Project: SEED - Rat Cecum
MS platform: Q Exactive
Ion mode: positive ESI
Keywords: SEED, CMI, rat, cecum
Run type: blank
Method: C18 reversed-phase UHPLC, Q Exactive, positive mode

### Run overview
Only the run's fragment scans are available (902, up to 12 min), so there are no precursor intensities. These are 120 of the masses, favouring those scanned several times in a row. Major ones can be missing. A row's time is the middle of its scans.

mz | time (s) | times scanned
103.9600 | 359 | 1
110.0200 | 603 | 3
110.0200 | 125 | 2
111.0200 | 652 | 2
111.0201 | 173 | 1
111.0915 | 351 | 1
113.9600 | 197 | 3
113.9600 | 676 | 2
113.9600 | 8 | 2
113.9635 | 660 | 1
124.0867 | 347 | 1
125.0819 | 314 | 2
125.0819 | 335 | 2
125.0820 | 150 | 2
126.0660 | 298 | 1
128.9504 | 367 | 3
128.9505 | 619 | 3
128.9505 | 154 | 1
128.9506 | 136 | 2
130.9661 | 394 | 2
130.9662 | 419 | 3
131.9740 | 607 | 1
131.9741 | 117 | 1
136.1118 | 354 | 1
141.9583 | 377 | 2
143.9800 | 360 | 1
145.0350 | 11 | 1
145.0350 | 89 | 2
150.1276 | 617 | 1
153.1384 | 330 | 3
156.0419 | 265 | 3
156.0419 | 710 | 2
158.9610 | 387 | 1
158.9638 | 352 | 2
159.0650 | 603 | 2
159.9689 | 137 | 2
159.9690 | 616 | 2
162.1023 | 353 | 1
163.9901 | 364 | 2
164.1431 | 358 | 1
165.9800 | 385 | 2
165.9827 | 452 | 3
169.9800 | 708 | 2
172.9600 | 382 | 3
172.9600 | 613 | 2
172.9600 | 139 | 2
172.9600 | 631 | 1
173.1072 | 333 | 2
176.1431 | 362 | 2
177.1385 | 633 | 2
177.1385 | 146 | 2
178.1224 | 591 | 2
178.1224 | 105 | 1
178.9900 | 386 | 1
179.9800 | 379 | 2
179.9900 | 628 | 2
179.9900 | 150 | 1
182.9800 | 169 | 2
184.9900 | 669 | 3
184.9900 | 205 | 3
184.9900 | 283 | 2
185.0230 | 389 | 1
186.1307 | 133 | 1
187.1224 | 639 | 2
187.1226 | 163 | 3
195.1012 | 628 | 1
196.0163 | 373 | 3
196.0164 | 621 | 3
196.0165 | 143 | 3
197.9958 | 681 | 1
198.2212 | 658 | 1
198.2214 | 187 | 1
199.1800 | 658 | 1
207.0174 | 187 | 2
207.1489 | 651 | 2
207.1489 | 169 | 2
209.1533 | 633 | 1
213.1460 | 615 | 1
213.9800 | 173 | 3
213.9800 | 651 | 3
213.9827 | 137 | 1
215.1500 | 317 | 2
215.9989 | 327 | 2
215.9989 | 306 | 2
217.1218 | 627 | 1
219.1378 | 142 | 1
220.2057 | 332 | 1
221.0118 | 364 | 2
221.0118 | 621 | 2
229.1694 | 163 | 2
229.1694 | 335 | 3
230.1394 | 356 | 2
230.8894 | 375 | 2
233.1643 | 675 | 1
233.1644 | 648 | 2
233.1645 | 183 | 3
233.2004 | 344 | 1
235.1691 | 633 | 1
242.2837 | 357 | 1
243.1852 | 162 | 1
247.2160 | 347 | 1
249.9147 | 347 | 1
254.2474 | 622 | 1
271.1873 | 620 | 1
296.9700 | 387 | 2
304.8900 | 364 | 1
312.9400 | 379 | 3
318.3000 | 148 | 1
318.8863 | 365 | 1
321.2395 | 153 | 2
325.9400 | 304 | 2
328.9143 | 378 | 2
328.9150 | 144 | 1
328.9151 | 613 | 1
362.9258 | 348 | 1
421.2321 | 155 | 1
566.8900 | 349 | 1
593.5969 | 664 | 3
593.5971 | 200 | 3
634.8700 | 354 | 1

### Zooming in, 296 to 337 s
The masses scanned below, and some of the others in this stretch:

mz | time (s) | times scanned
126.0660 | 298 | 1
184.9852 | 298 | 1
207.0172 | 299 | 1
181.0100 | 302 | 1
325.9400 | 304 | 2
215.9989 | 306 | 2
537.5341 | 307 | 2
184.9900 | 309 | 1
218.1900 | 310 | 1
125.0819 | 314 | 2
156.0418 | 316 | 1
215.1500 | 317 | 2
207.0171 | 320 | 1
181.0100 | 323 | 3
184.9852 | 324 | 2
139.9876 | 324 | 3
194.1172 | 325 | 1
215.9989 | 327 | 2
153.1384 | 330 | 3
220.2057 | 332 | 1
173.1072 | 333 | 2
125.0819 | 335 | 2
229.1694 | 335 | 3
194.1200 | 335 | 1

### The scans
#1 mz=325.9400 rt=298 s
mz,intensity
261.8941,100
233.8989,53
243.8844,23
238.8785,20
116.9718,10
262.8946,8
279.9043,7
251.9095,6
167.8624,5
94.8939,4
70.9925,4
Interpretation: Likely inorganic or metal-containing ion. Confidence 0.80.

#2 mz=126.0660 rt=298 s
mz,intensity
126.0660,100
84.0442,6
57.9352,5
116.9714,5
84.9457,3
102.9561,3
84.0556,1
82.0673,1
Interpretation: Tentatively 2-amino-4-hydroxy-6-methylpyrimidine, Cc1cc(O)nc(N)n1 (C5H7N3O, [M+H]+).

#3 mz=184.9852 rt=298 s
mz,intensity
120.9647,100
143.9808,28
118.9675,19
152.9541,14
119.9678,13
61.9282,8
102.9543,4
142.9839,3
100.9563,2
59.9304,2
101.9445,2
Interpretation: Likely inorganic or metal-containing ion. Confidence 0.80.

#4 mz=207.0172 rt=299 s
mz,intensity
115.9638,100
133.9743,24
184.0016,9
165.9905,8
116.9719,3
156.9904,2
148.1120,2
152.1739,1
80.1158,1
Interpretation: Likely inorganic or metal-containing ion. Confidence 0.80.

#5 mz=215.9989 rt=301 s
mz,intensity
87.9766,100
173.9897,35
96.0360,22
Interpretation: Ion formula probably C7H7ClN3OS+. This scan alone may not settle the call.

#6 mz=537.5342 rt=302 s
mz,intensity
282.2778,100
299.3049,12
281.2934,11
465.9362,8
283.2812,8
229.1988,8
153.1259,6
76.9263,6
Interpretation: [M+H]+ of C34H68N2O2; a weak lead is N-[2-(hexadecanoylamino)ethyl]hexadecanamide, CCCCCCCCCCCCCCCC(=O)NCCNC(=O)CCCCCCCCCCCCCCC or something close to it. Confidence 0.68. Class: Fatty Acyls. This scan alone may not settle the call.
Peaks:
- 282.2778 C18H36NO+
- 299.3049 C18H39N2O+

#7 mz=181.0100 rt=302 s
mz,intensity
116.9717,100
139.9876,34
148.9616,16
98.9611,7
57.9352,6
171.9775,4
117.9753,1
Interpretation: Likely inorganic or metal-containing ion. Confidence 0.80.

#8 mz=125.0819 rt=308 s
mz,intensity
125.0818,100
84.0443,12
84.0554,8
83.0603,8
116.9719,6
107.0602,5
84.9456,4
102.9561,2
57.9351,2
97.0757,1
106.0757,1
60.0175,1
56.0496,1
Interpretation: Ion formula probably C5H9N4+.

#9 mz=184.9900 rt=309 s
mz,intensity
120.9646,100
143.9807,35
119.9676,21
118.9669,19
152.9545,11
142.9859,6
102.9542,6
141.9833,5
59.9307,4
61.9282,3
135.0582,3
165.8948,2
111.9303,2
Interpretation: Likely inorganic or metal-containing ion. Confidence 0.80.

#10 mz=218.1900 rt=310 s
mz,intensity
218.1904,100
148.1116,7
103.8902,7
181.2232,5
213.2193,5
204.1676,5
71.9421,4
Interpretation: Likely formula C15H23N ([M+H]+, ion C15H24N+).

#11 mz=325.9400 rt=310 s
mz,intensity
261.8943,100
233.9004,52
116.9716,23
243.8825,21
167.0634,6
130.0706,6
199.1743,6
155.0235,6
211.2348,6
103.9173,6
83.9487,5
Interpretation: Likely inorganic or metal-containing ion. Confidence 0.80.

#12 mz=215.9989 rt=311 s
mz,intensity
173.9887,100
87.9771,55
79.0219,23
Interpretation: Likely formula C7H6ClN3OS ([M+H]+, ion C7H7ClN3OS+). Confidence 0.74.
Possible structures for C7H6ClN3OS [M+H]+ (probability):
- Cc1cc(=O)n2nc(CCl)sc2n1 0.28
- other 0.72
Peaks:
- 173.9887 C5H5ClN3S+

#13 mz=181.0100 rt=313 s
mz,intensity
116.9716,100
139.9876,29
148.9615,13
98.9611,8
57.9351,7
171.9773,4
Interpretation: Likely inorganic or metal-containing ion. Confidence 0.80.

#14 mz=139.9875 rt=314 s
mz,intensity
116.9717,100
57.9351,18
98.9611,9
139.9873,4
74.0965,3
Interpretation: Likely inorganic or metal-containing ion. Confidence 0.80.

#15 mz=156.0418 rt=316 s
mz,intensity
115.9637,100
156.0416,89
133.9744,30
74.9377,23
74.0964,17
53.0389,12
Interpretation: Likely inorganic or metal-containing ion. This scan alone may not settle the call. Confidence 0.78.

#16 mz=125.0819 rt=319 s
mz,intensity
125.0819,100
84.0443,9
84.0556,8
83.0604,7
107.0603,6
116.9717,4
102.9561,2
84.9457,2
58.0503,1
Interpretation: Ion formula probably C5H9N4+.

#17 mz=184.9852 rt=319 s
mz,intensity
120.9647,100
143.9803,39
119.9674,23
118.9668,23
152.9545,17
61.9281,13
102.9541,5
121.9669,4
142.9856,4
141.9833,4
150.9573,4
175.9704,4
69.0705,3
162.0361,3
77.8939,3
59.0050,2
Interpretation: Likely inorganic or metal-containing ion. Confidence 0.80.

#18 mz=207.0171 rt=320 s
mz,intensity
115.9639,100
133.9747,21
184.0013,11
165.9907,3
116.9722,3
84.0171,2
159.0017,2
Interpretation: Likely inorganic or metal-containing ion. Confidence 0.80.

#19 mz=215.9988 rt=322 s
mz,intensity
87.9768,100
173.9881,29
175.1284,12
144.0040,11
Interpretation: Ion formula probably C7H7ClN3OS+. This scan alone may not settle the call.

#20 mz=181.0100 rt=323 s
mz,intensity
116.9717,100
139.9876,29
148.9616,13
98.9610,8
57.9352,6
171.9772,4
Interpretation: Likely inorganic or metal-containing ion. Confidence 0.80.

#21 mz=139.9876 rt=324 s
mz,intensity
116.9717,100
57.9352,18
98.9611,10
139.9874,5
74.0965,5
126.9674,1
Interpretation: Likely inorganic or metal-containing ion. Confidence 0.80.

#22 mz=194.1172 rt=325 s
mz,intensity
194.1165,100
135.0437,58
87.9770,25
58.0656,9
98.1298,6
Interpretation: Likely formula C11H15NO2 ([M+H]+, ion C11H16NO2+). Confidence 0.92.
Possible structures for C11H15NO2 [M+H]+ (probability):
- 1,3-Benzodioxolylbutanamine, CCC(N)Cc1ccc2c(c1)OCO2 0.11
- CNC(C)Cc1cccc(C(=O)O)c1 (in silico) 0.07
- other 0.82
Peaks:
- 58.0656 C3H8N+
- 135.0437 C8H7O2+
- 194.1165 C11H16NO2+ precursor

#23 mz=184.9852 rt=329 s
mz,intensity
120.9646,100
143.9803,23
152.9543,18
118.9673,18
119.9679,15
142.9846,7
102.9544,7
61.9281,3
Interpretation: Likely inorganic or metal-containing ion. Confidence 0.80.

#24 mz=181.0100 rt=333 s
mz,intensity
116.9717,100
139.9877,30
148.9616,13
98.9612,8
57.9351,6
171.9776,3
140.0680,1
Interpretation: Likely inorganic or metal-containing ion. Confidence 0.80.

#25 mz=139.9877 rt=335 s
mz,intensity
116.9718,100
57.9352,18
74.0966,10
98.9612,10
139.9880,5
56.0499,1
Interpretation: Likely inorganic or metal-containing ion. Confidence 0.80.

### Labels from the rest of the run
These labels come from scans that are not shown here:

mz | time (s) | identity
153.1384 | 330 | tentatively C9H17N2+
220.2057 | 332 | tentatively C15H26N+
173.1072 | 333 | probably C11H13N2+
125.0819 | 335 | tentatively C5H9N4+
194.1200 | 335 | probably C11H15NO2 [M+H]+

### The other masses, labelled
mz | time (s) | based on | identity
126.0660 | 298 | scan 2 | tentatively 2-amino-4-hydroxy-6-methylpyrimidine, C5H7N3O [M+H]+
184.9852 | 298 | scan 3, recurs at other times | probably an inorganic or metal-containing ion (perhaps background, or a peak's tail)
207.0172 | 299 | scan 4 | probably an inorganic or metal-containing ion
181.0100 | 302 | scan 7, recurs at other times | probably an inorganic or metal-containing ion (perhaps background, or a peak's tail)
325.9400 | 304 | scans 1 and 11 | probably an inorganic or metal-containing ion
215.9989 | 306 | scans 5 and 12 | probably C7H6ClN3OS [M+H]+
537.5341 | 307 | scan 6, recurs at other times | tentatively N-[2-(hexadecanoylamino)ethyl]hexadecanamide or an isomer, C34H68N2O2 [M+H]+, usually a lab contaminant (perhaps background, or a peak's tail)
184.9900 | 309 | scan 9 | probably an inorganic or metal-containing ion
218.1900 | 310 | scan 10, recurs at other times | probably C15H23N [M+H]+ (perhaps background, or a peak's tail)
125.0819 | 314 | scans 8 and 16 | tentatively C5H9N4+
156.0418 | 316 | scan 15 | probably an inorganic or metal-containing ion
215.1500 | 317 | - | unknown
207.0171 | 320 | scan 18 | probably an inorganic or metal-containing ion
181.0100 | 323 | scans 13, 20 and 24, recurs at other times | probably an inorganic or metal-containing ion (perhaps background, or a peak's tail)
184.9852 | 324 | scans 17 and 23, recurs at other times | probably an inorganic or metal-containing ion (perhaps background, or a peak's tail)
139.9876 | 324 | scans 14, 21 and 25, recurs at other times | probably an inorganic or metal-containing ion (perhaps background, or a peak's tail)
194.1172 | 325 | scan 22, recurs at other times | probably C11H15NO2 [M+H]+ (perhaps background, or a peak's tail)
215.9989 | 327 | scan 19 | tentatively C7H7ClN3OS+
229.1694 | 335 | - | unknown